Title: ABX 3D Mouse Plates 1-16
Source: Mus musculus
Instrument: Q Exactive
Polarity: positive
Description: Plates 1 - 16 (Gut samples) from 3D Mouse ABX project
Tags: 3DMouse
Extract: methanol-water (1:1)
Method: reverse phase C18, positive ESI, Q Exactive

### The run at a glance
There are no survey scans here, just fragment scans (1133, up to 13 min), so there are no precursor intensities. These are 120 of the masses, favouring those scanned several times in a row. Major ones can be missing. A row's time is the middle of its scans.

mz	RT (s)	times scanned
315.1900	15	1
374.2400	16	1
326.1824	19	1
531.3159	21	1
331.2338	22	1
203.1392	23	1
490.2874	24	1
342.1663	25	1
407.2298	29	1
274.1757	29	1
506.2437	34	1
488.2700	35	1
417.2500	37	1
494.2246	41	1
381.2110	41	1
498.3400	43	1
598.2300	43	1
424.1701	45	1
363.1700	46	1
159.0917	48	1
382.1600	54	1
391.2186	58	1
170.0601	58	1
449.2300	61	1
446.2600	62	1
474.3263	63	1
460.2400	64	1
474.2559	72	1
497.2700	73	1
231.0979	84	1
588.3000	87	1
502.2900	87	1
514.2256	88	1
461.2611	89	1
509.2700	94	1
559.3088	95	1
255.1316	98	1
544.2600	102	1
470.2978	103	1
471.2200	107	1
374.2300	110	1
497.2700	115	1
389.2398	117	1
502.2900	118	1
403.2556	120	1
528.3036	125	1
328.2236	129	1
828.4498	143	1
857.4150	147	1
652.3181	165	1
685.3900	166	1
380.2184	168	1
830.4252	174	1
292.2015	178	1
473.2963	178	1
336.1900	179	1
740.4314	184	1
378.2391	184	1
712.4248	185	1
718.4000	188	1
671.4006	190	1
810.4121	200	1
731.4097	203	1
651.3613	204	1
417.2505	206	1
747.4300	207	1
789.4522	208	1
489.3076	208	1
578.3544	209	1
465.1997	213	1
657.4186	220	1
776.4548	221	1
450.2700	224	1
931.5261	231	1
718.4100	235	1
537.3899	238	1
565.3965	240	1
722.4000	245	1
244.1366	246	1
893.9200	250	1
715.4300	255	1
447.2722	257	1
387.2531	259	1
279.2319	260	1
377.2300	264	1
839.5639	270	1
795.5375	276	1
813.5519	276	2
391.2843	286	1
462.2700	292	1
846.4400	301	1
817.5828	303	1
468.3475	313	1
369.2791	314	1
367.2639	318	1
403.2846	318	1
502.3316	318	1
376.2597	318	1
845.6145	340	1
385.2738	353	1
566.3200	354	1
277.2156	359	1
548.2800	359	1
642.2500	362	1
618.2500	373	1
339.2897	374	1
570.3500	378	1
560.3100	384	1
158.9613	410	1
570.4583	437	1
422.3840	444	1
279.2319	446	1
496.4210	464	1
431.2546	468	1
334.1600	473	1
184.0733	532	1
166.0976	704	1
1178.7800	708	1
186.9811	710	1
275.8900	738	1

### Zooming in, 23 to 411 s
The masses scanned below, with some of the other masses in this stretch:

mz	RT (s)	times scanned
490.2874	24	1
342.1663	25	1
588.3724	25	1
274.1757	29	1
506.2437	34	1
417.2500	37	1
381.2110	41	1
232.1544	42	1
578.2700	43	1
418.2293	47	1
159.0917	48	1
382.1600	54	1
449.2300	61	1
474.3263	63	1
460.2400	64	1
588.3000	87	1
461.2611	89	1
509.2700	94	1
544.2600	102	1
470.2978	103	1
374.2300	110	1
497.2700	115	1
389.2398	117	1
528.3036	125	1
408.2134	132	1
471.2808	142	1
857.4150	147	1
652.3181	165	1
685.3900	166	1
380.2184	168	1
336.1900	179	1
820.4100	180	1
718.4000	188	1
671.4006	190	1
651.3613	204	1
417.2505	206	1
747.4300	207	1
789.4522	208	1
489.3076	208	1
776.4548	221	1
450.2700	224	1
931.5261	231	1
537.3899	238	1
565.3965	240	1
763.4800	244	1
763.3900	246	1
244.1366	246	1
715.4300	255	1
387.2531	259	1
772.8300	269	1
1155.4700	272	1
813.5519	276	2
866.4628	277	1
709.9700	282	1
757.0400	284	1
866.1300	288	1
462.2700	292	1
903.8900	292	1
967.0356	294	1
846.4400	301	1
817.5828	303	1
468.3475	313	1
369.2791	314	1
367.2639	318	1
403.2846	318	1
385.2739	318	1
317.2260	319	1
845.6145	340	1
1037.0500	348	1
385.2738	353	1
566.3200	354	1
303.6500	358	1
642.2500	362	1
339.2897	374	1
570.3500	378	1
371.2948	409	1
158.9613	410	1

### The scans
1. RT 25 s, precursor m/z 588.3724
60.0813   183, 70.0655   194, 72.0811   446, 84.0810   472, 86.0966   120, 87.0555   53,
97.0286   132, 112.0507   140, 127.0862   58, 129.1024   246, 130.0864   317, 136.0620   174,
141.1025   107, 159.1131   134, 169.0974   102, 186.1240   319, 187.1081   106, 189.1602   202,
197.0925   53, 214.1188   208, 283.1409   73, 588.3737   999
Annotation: Ion formula C26H50N7O8+; adduct and structure open. Another ion of the same compound would help confirm this.
Fragment ions:
588.3737 = precursor
283.1409 = C12H19N4O4+
214.1188 = C9H16N3O3+
197.0925 = C9H13N2O3+
189.1602 = C9H21N2O2+
187.1081 = C8H15N2O3+
186.1240 = C8H16N3O2+
169.0974 = C8H13N2O2+
159.1131 = C7H15N2O2+
141.1025 = C7H13N2O+
136.0620 = C5H6N5+
130.0864 = C6H12NO2+
127.0862 = C6H11N2O+
112.0507 = C4H6N3O+
97.0286 = C5H5O2+
87.0555 = C3H7N2O+
86.0966 = C5H12N+
84.0810 = C5H10N+
72.0811 = C4H10N+
70.0655 = C4H8N+
60.0813 = C3H10N+

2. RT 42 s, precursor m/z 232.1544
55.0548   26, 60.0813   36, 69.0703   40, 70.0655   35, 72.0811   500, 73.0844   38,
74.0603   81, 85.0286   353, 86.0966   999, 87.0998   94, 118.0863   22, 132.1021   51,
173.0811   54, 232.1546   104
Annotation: Ion formula C11H22NO4+; adduct and structure open.
Fragment ions:
232.1546 = precursor
173.0811 = C8H13O4+
132.1021 = C6H14NO2+
86.0966 = C5H12N+
85.0286 = C4H5O2+
74.0603 = C3H8NO+
72.0811 = C4H10N+
69.0703 = C5H9+

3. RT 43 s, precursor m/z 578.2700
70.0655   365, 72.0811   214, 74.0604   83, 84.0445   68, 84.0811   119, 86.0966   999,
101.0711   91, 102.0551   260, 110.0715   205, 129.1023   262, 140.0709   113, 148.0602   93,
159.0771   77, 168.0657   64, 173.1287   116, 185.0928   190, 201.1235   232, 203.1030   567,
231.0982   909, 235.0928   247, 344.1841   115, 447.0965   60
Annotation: C23H40N5O12+; most likely C23H39N5O12 as [M+H]+. No structure assigned. Class: Carboxylic acids and derivatives.
Fragment ions:
344.1841 = C17H28O7+•
235.0928 = C8H15N2O6+
231.0982 = C9H15N2O5+
203.1030 = C8H15N2O4+
201.1235 = C9H17N2O3+
185.0928 = C8H13N2O3+
173.1287 = C8H17N2O2+
168.0657 = C8H10NO3+
159.0771 = C6H11N2O3+
148.0602 = C5H10NO4+
140.0709 = C7H10NO2+
110.0715 = C5H8N3+
102.0551 = C4H8NO2+
101.0711 = C4H9N2O+
86.0966 = C5H12N+
84.0811 = C5H10N+
84.0445 = C4H6NO+
74.0604 = C3H8NO+
72.0811 = C4H10N+
70.0655 = C4H8N+

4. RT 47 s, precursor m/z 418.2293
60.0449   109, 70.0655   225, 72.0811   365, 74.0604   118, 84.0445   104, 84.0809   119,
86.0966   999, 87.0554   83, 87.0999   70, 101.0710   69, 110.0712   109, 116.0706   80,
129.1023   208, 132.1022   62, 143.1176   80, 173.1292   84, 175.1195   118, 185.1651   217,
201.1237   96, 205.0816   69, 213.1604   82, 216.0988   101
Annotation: Best ion formula, uncertain: C17H32N5O7+. Another ion of the same compound would help confirm this.
Fragment ions:
216.0988 = C8H14N3O4+
213.1604 = C11H21N2O2+
205.0816 = C7H13N2O5+
201.1237 = C9H17N2O3+
185.1651 = C10H21N2O+
175.1195 = C6H15N4O2+
173.1292 = C8H17N2O2+
143.1176 = C7H15N2O+
132.1022 = C6H14NO2+
116.0706 = C5H10NO2+
110.0712 = C5H8N3+
101.0710 = C4H9N2O+
87.0554 = C3H7N2O+
86.0966 = C5H12N+
84.0809 = C5H10N+
84.0445 = C4H6NO+
74.0604 = C3H8NO+
72.0811 = C4H10N+
70.0655 = C4H8N+
60.0449 = C2H6NO+

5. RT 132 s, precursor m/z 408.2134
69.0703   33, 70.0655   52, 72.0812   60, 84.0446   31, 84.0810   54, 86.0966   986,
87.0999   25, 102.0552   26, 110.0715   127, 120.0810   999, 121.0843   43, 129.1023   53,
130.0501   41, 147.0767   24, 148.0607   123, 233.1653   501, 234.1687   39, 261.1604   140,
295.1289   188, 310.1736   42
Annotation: C20H30N3O6+; most likely C20H29N3O6 as [M+H]+. No structure assigned. Class: Polypeptides.
Fragment ions:
295.1289 = C14H19N2O5+
261.1604 = C15H21N2O2+
233.1653 = C14H21N2O+
148.0607 = C5H10NO4+
130.0501 = C5H8NO3+
120.0810 = C8H10N+
110.0715 = C5H8N3+
86.0966 = C5H12N+
84.0810 = C5H10N+
72.0812 = C4H10N+
70.0655 = C4H8N+
Structure candidates for C20H29N3O6 [M+H]+, most likely first:
Leu-Phe-Glu, CC(C)CC(N)C(=O)NC(Cc1ccccc1)C(=O)NC(CCC(=O)O)C(=O)O, p=0.28
Ile-Phe-Glu, CCC(C)C(N)C(=O)NC(Cc1ccccc1)C(=O)NC(CCC(=O)O)C(=O)O, p=0.17
other, p=0.55

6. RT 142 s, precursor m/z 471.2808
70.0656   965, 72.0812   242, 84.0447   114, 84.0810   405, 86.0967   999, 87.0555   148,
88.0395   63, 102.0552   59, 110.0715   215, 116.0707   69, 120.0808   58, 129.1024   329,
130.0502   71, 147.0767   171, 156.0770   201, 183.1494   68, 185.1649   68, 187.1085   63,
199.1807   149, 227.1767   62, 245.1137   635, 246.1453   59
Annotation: C22H39N4O7+; most likely C22H38N4O7 as [M+H]+. No structure assigned. Class: Polypeptides.
Fragment ions:
246.1453 = C10H20N3O4+
245.1137 = C10H17N2O5+
227.1767 = C12H23N2O2+
199.1807 = C11H23N2O+
187.1085 = C8H15N2O3+
185.1649 = C10H21N2O+
183.1494 = C10H19N2O+
156.0770 = C6H10N3O2+
147.0767 = C5H11N2O3+
130.0502 = C5H8NO3+
120.0808 = C8H10N+
116.0707 = C5H10NO2+
110.0715 = C5H8N3+
102.0552 = C4H8NO2+
88.0395 = C3H6NO2+
87.0555 = C3H7N2O+
86.0967 = C5H12N+
84.0810 = C5H10N+
84.0447 = C4H6NO+
72.0812 = C4H10N+
70.0656 = C4H8N+

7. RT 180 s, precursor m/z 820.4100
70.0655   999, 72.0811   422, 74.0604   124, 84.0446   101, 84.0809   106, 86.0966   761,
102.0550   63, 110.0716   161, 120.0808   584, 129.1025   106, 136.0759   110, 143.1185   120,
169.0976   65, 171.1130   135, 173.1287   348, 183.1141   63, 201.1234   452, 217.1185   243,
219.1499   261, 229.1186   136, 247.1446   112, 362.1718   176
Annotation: Low-mass fragments fit 173.1287 C8H17N2O2+, 171.1130 C8H15N2O2+, 169.0976 C8H13N2O2+, 143.1185 C7H15N2O+, 136.0759 C8H10NO+, 120.0808 C8H10N+, 110.0716 C5H8N3+, 102.0550 C4H8NO2+, 86.0966 C5H12N+, 84.0809 C5H10N+, 84.0446 C4H6NO+, 74.0604 C3H8NO+, 72.0811 C4H10N+, 70.0655 C4H8N+. Possible markers: 120.0808 (phenylalanine immonium), 110.0716 (histidine immonium), 86.0966 (leucine or isoleucine immonium). No formula scored well. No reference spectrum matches.

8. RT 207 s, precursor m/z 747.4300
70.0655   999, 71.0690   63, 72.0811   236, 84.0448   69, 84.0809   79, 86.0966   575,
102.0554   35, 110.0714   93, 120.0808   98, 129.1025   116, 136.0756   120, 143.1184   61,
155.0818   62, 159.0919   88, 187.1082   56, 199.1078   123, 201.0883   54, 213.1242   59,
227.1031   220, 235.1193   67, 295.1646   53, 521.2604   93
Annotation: Low-mass fragments fit 159.0919 C10H11N2+, 155.0818 C7H11N2O2+, 143.1184 C7H15N2O+, 120.0808 C8H10N+, 110.0714 C5H8N3+, 86.0966 C5H12N+, 84.0809 C5H10N+, 84.0448 C4H6NO+, 72.0811 C4H10N+, 70.0655 C4H8N+. Possible markers: 86.0966 (leucine or isoleucine immonium), 70.0655 (proline immonium). No formula scored well. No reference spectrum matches.

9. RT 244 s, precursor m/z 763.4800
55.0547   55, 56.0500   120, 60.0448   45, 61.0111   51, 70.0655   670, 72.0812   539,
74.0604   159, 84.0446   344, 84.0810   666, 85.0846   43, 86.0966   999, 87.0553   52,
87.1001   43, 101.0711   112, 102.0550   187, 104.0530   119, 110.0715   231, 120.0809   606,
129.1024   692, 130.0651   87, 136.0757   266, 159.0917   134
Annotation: Low-mass fragments fit 159.0917 C10H11N2+, 136.0757 C8H10NO+, 130.0651 C9H8N+, 120.0809 C8H10N+, 110.0715 C5H8N3+, 102.0550 C4H8NO2+, 101.0711 C4H9N2O+, 87.0553 C3H7N2O+, 86.0966 C5H12N+, 84.0810 C5H10N+, 84.0446 C4H6NO+, 74.0604 C3H8NO+, 72.0812 C4H10N+, 70.0655 C4H8N+, 56.0500 C3H6N+, 55.0547 C4H7+. Possible markers: 136.0757 (tyrosine immonium), 120.0809 (phenylalanine immonium), 110.0715 (histidine immonium). No formula scored well. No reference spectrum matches.

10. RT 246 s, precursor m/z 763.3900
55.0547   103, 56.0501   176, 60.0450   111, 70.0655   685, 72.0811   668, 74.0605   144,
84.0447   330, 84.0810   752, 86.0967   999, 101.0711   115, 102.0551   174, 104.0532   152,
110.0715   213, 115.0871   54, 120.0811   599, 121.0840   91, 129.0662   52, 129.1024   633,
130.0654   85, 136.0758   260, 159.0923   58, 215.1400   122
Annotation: Low-mass fragments fit 159.0923 C10H11N2+, 136.0758 C8H10NO+, 130.0654 C9H8N+, 129.0662 C5H9N2O2+, 120.0811 C8H10N+, 115.0871 C5H11N2O+, 110.0715 C5H8N3+, 102.0551 C4H8NO2+, 101.0711 C4H9N2O+, 86.0967 C5H12N+, 84.0810 C5H10N+, 84.0447 C4H6NO+, 74.0605 C3H8NO+, 72.0811 C4H10N+, 70.0655 C4H8N+, 60.0450 C2H6NO+, 56.0501 C3H6N+, 55.0547 C4H7+. Possible markers: 136.0758 (tyrosine immonium), 120.0811 (phenylalanine immonium), 110.0715 (histidine immonium). No formula scored well. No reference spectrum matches.

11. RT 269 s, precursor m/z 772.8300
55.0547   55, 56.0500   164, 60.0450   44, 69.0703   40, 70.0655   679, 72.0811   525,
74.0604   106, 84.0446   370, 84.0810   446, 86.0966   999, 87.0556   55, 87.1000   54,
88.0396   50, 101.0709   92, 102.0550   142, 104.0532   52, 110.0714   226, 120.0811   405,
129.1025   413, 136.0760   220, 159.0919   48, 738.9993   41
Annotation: Low-mass fragments fit 136.0760 C8H10NO+, 120.0811 C8H10N+, 110.0714 C5H8N3+, 102.0550 C4H8NO2+, 101.0709 C4H9N2O+, 88.0396 C3H6NO2+, 87.0556 C3H7N2O+, 86.0966 C5H12N+, 84.0810 C5H10N+, 84.0446 C4H6NO+, 74.0604 C3H8NO+, 72.0811 C4H10N+, 70.0655 C4H8N+, 56.0500 C3H6N+, 55.0547 C4H7+. Possible markers: 136.0760 (tyrosine immonium), 120.0811 (phenylalanine immonium), 110.0714 (histidine immonium). No formula scored well. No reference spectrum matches.

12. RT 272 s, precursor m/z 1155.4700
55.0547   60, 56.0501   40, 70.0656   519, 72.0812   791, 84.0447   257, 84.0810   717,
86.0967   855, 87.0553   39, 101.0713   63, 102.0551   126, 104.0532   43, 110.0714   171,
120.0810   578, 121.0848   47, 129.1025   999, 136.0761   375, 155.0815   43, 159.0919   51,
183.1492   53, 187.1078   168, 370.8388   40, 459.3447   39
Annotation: Low-mass fragments fit 159.0919 C10H11N2+, 136.0761 C8H10NO+, 120.0810 C8H10N+, 110.0714 C5H8N3+, 102.0551 C4H8NO2+, 101.0713 C4H9N2O+, 86.0967 C5H12N+, 84.0810 C5H10N+, 84.0447 C4H6NO+, 72.0812 C4H10N+, 70.0656 C4H8N+, 55.0547 C4H7+. Possible markers: 136.0761 (tyrosine immonium), 120.0810 (phenylalanine immonium), 110.0714 (histidine immonium). No formula scored well. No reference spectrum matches.

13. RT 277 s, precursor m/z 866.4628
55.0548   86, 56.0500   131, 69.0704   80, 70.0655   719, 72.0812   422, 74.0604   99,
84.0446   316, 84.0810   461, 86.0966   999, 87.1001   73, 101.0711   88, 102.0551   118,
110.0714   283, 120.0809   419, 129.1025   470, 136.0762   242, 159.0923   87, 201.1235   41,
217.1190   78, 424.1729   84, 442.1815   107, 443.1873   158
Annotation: Low-mass fragments fit 159.0923 C10H11N2+, 136.0762 C8H10NO+, 120.0809 C8H10N+, 110.0714 C5H8N3+, 102.0551 C4H8NO2+, 101.0711 C4H9N2O+, 86.0966 C5H12N+, 84.0810 C5H10N+, 84.0446 C4H6NO+, 74.0604 C3H8NO+, 72.0812 C4H10N+, 70.0655 C4H8N+, 69.0704 C5H9+, 56.0500 C3H6N+, 55.0548 C4H7+. Possible markers: 136.0762 (tyrosine immonium), 120.0809 (phenylalanine immonium), 110.0714 (histidine immonium). No formula scored well. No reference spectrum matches.

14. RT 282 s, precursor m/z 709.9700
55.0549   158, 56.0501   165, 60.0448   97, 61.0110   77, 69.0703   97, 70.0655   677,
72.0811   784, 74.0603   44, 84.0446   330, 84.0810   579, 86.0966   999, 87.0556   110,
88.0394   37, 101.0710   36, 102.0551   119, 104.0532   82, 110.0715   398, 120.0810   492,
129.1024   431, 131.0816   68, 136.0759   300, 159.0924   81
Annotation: Low-mass fragments fit 159.0924 C10H11N2+, 136.0759 C8H10NO+, 131.0816 C5H11N2O2+, 120.0810 C8H10N+, 110.0715 C5H8N3+, 102.0551 C4H8NO2+, 87.0556 C3H7N2O+, 86.0966 C5H12N+, 84.0810 C5H10N+, 84.0446 C4H6NO+, 72.0811 C4H10N+, 70.0655 C4H8N+, 69.0703 C5H9+, 60.0448 C2H6NO+, 56.0501 C3H6N+, 55.0549 C4H7+. Possible markers: 136.0759 (tyrosine immonium), 120.0810 (phenylalanine immonium), 110.0715 (histidine immonium). No formula scored well. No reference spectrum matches.

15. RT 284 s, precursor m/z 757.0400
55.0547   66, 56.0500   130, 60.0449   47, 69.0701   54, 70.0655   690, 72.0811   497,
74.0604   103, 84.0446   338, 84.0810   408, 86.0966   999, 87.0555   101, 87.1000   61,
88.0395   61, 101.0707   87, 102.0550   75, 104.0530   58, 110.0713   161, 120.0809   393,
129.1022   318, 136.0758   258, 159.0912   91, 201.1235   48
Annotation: Low-mass fragments fit 136.0758 C8H10NO+, 120.0809 C8H10N+, 110.0713 C5H8N3+, 102.0550 C4H8NO2+, 101.0707 C4H9N2O+, 88.0395 C3H6NO2+, 87.0555 C3H7N2O+, 86.0966 C5H12N+, 84.0810 C5H10N+, 84.0446 C4H6NO+, 74.0604 C3H8NO+, 72.0811 C4H10N+, 70.0655 C4H8N+, 69.0701 C5H9+, 56.0500 C3H6N+, 55.0547 C4H7+. Possible markers: 136.0758 (tyrosine immonium), 120.0809 (phenylalanine immonium), 110.0713 (histidine immonium). No formula scored well. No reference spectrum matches.

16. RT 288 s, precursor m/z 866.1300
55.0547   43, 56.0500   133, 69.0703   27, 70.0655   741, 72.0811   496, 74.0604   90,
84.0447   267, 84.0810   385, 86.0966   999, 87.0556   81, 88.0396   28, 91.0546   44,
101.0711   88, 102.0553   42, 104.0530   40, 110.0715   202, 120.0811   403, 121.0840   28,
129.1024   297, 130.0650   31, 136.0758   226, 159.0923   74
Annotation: Low-mass fragments fit 159.0923 C10H11N2+, 136.0758 C8H10NO+, 120.0811 C8H10N+, 110.0715 C5H8N3+, 101.0711 C4H9N2O+, 87.0556 C3H7N2O+, 86.0966 C5H12N+, 84.0810 C5H10N+, 84.0447 C4H6NO+, 74.0604 C3H8NO+, 72.0811 C4H10N+, 70.0655 C4H8N+, 56.0500 C3H6N+. Possible markers: 136.0758 (tyrosine immonium), 120.0811 (phenylalanine immonium), 110.0715 (histidine immonium). No formula scored well. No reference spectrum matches.

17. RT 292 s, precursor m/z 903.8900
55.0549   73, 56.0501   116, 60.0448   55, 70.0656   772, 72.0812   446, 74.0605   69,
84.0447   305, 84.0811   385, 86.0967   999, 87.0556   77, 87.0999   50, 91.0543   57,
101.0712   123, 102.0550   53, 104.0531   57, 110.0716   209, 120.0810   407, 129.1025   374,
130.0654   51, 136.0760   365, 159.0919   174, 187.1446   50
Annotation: Low-mass fragments fit 159.0919 C10H11N2+, 136.0760 C8H10NO+, 130.0654 C9H8N+, 120.0810 C8H10N+, 110.0716 C5H8N3+, 102.0550 C4H8NO2+, 101.0712 C4H9N2O+, 91.0543 C7H7+, 87.0556 C3H7N2O+, 86.0967 C5H12N+, 84.0811 C5H10N+, 84.0447 C4H6NO+, 74.0605 C3H8NO+, 72.0812 C4H10N+, 70.0656 C4H8N+, 60.0448 C2H6NO+, 56.0501 C3H6N+, 55.0549 C4H7+. Possible markers: 159.0919 (tryptophan immonium), 136.0760 (tyrosine immonium), 120.0810 (phenylalanine immonium). No formula scored well. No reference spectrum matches.

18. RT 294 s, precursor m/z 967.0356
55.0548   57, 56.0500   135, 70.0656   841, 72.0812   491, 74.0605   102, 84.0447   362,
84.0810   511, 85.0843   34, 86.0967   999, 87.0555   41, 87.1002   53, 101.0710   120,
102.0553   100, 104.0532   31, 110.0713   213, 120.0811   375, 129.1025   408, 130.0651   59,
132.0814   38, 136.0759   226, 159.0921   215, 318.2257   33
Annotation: Low-mass fragments fit 159.0921 C10H11N2+, 136.0759 C8H10NO+, 130.0651 C9H8N+, 120.0811 C8H10N+, 110.0713 C5H8N3+, 102.0553 C4H8NO2+, 101.0710 C4H9N2O+, 86.0967 C5H12N+, 84.0810 C5H10N+, 84.0447 C4H6NO+, 74.0605 C3H8NO+, 72.0812 C4H10N+, 70.0656 C4H8N+, 56.0500 C3H6N+, 55.0548 C4H7+. Possible markers: 159.0921 (tryptophan immonium), 136.0759 (tyrosine immonium), 120.0811 (phenylalanine immonium). No formula scored well. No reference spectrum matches.

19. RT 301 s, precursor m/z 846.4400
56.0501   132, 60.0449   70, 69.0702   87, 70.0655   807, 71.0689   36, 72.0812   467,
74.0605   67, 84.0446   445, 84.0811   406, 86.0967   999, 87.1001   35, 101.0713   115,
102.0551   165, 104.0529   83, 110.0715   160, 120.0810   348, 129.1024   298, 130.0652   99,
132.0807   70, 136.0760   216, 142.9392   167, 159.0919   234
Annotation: Low-mass fragments fit 159.0919 C10H11N2+, 136.0760 C8H10NO+, 132.0807 C9H10N+, 130.0652 C9H8N+, 120.0810 C8H10N+, 110.0715 C5H8N3+, 102.0551 C4H8NO2+, 101.0713 C4H9N2O+, 86.0967 C5H12N+, 84.0811 C5H10N+, 84.0446 C4H6NO+, 74.0605 C3H8NO+, 72.0812 C4H10N+, 70.0655 C4H8N+, 69.0702 C5H9+, 60.0449 C2H6NO+, 56.0501 C3H6N+. Possible markers: 159.0919 (tryptophan immonium), 136.0760 (tyrosine immonium), 120.0810 (phenylalanine immonium). No formula scored well. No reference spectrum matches.

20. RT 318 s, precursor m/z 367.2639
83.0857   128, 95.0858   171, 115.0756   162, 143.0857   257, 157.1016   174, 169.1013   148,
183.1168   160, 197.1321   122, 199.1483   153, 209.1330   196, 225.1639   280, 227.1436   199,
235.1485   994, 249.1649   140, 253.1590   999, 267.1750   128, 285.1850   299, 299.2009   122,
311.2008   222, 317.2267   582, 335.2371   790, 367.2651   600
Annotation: Ion formula C25H35O2+; adduct and structure open.
Fragment ions:
367.2651 = precursor
335.2371 = C24H31O+
317.2267 = C24H29+
311.2008 = C21H27O2+
299.2009 = C20H27O2+
285.1850 = C19H25O2+
267.1750 = C19H23O+
253.1590 = C18H21O+
249.1649 = C19H21+
235.1485 = C18H19+
227.1436 = C16H19O+
225.1639 = C17H21+
209.1330 = C16H17+
199.1483 = C15H19+
197.1321 = C15H17+
183.1168 = C14H15+
169.1013 = C13H13+
157.1016 = C12H13+
143.0857 = C11H11+
115.0756 = C6H11O2+
95.0858 = C7H11+
83.0857 = C6H11+

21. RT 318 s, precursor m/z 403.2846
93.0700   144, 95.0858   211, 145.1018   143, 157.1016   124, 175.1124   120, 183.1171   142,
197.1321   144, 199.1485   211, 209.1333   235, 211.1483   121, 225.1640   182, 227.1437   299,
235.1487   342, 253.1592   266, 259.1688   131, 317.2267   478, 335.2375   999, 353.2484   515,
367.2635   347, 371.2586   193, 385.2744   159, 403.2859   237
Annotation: Ion formula C25H39O4+; adduct and structure open. Class: Steroids and steroid derivatives.
Fragment ions:
403.2859 = precursor
385.2744 = C25H37O3+
371.2586 = C24H35O3+
367.2635 = C25H35O2+
353.2484 = C24H33O2+
335.2375 = C24H31O+
317.2267 = C24H29+
259.1688 = C17H23O2+
227.1437 = C16H19O+
225.1640 = C17H21+
211.1483 = C16H19+
209.1333 = C16H17+
199.1485 = C15H19+
197.1321 = C15H17+
183.1171 = C14H15+
175.1124 = C12H15O+
157.1016 = C12H13+
145.1018 = C11H13+
95.0858 = C7H11+
93.0700 = C7H9+

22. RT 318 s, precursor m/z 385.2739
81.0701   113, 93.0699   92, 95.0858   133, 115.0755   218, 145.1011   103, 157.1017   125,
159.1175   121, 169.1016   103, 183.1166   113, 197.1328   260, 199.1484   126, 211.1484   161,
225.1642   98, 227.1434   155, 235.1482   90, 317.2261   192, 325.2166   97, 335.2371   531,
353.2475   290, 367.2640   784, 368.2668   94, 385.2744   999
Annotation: Ion formula C25H37O3+; adduct and structure open. Class: Steroids and steroid derivatives.
Fragment ions:
385.2744 = precursor
367.2640 = C25H35O2+
353.2475 = C24H33O2+
335.2371 = C24H31O+
325.2166 = C22H29O2+
317.2261 = C24H29+
227.1434 = C16H19O+
225.1642 = C17H21+
211.1484 = C16H19+
199.1484 = C15H19+
197.1328 = C15H17+
183.1166 = C14H15+
169.1016 = C13H13+
159.1175 = C12H15+
157.1017 = C12H13+
145.1011 = C11H13+
115.0755 = C6H11O2+
95.0858 = C7H11+
93.0699 = C7H9+
81.0701 = C6H9+

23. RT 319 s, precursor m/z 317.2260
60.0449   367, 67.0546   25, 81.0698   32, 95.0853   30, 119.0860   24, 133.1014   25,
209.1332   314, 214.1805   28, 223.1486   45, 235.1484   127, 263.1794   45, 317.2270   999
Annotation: Low-mass fragments fit 133.1014 C10H13+, 119.0860 C9H11+, 95.0853 C7H11+, 81.0698 C6H9+, 67.0546 C5H7+, 60.0449 C2H6NO+. No formula scored well. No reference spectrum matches.

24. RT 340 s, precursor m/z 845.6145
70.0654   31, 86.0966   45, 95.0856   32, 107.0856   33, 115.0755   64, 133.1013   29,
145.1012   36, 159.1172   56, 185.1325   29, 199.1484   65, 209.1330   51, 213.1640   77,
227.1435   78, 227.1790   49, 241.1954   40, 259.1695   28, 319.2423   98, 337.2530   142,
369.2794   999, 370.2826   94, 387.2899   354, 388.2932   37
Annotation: Ion formula C50H85O10+; adduct and structure open. Class: Steroids and steroid derivatives.
Fragment ions:
387.2899 = C25H39O3+
369.2794 = C25H37O2+
337.2530 = C24H33O+
319.2423 = C24H31+
227.1790 = C17H23+
227.1435 = C16H19O+
213.1640 = C16H21+
209.1330 = C16H17+
199.1484 = C15H19+
159.1172 = C12H15+
115.0755 = C6H11O2+

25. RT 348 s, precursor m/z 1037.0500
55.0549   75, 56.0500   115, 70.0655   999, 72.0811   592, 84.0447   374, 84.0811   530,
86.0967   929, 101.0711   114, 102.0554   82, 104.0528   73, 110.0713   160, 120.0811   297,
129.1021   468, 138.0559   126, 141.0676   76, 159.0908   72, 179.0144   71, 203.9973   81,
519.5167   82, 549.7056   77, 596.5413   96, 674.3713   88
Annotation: Low-mass fragments fit 138.0559 C7H8NO2+, 120.0811 C8H10N+, 110.0713 C5H8N3+, 102.0554 C4H8NO2+, 101.0711 C4H9N2O+, 86.0967 C5H12N+, 84.0811 C5H10N+, 84.0447 C4H6NO+, 72.0811 C4H10N+, 70.0655 C4H8N+, 56.0500 C3H6N+, 55.0549 C4H7+. Possible markers: 120.0811 (phenylalanine immonium), 110.0713 (histidine immonium), 86.0967 (leucine or isoleucine immonium). No formula scored well. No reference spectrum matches.

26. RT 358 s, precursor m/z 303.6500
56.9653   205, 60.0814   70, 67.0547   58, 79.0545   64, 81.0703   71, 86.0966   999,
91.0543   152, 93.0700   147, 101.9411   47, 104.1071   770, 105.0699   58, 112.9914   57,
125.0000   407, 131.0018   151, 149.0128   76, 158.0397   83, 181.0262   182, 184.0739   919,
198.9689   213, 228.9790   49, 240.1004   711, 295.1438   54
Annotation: Low-mass fragments fit 93.0700 C7H9+, 91.0543 C7H7+, 86.0966 C5H12N+, 81.0703 C6H9+, 79.0545 C6H7+, 67.0547 C5H7+, 60.0814 C3H10N+. Possible markers: 91.0543 (benzyl or tropylium). No formula scored well. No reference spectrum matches.

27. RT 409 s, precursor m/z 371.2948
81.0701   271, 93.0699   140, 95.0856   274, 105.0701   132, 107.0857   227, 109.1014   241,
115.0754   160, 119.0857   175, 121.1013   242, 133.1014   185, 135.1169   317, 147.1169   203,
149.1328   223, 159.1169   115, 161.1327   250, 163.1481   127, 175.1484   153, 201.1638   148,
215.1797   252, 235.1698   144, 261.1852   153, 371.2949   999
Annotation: [M+H-2H2O]+ of C25H42O4; probably Methyl Deoxycholate, COC(=O)CCC(C)C1CCC2C3CCC4CC(O)CCC4(C)C3CC(O)C12C or a near isomer. Class: Steroids and steroid derivatives.
Fragment ions:
371.2949 = precursor
261.1852 = C17H25O2+
235.1698 = C15H23O2+
215.1797 = C16H23+
201.1638 = C15H21+
175.1484 = C13H19+
163.1481 = C12H19+
161.1327 = C12H17+
159.1169 = C12H15+
149.1328 = C11H17+
147.1169 = C11H15+
135.1169 = C10H15+
133.1014 = C10H13+
121.1013 = C9H13+
119.0857 = C9H11+
115.0754 = C6H11O2+
109.1014 = C8H13+
107.0857 = C8H11+
105.0701 = C8H9+
95.0856 = C7H11+
93.0699 = C7H9+
81.0701 = C6H9+
Structure candidates, most likely first:
Methyl Deoxycholate, COC(=O)CCC(C)C1CCC2C3CCC4CC(O)CCC4(C)C3CC(O)C12C as [M+H-2H2O]+, p=0.48
COC(=O)CCC(C)C1CCC2C3C(O)CC4CC(O)CCC4(C)C3CCC12C as [M+H-2H2O]+, p=0.06
COC(=O)CCC(C)C1CCC2C3CCC4C=CCCC4(C)C3CC(O)C12C as [M+H-H2O]+, p=0.05
COC(=O)CCC(C)C1CCC2C3CCC4CC(O)CCC4(C)C3C(O)CC12C as [M+H-2H2O]+, p=0.05
CC(CCC(=O)O)C1(C)CCC2C3C(O)CC4CC(O)CCC4(C)C3CCC21C as [M+H-2H2O]+, p=0.03
other, p=0.33

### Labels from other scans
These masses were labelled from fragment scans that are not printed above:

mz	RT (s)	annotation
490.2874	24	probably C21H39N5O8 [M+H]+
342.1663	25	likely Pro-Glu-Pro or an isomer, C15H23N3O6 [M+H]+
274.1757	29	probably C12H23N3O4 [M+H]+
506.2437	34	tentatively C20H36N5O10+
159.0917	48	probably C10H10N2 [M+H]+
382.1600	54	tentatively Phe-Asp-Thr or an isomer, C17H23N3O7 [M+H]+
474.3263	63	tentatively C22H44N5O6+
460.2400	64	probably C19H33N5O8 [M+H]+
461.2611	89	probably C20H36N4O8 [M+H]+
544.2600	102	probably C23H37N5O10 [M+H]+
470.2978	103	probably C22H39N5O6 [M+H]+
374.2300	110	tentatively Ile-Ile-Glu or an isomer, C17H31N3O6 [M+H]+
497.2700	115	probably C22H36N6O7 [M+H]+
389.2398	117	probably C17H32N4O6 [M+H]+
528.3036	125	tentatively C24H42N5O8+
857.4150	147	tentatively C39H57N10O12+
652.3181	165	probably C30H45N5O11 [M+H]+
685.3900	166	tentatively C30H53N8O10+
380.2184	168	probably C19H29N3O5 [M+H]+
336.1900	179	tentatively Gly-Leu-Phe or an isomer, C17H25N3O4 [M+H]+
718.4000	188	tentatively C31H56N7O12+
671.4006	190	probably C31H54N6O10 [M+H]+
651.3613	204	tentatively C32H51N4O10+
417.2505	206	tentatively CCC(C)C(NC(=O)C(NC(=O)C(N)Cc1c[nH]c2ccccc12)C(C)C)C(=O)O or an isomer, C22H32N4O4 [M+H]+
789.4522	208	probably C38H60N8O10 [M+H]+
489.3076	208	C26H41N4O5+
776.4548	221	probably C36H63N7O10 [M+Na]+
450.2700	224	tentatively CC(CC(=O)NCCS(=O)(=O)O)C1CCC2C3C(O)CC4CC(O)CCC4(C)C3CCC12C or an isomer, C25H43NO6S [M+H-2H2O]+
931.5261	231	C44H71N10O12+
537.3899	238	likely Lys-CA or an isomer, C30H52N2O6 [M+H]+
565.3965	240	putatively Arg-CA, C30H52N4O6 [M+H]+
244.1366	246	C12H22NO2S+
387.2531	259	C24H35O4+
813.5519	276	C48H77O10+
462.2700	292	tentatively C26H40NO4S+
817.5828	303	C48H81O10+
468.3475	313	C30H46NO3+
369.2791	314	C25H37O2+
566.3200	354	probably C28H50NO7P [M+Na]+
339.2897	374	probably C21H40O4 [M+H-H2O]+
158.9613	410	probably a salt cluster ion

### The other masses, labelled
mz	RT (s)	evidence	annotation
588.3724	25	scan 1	probably C26H50N7O8+
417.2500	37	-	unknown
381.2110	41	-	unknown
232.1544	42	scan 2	C11H22NO4+
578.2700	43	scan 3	probably C23H39N5O12 [M+H]+
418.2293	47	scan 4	tentatively C17H32N5O7+
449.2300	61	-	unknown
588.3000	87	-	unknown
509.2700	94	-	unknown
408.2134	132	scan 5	probably C20H29N3O6 [M+H]+
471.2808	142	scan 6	probably C22H38N4O7 [M+H]+
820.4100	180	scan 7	unknown
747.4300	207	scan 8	unknown
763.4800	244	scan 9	unknown
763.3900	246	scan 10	unknown
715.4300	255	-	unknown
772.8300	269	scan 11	unknown
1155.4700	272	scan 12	unknown
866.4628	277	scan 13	unknown
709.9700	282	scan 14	unknown
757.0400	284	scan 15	unknown
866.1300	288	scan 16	unknown
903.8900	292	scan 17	unknown
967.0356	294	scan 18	unknown
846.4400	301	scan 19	unknown
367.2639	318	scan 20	C25H35O2+
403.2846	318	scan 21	C25H39O4+
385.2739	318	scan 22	C25H37O3+
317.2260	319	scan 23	unknown
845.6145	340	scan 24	C50H85O10+
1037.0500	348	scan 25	unknown
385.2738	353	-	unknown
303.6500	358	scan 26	unknown
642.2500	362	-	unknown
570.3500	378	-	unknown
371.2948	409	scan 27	likely Methyl Deoxycholate or an isomer, C25H42O4 [M+H-2H2O]+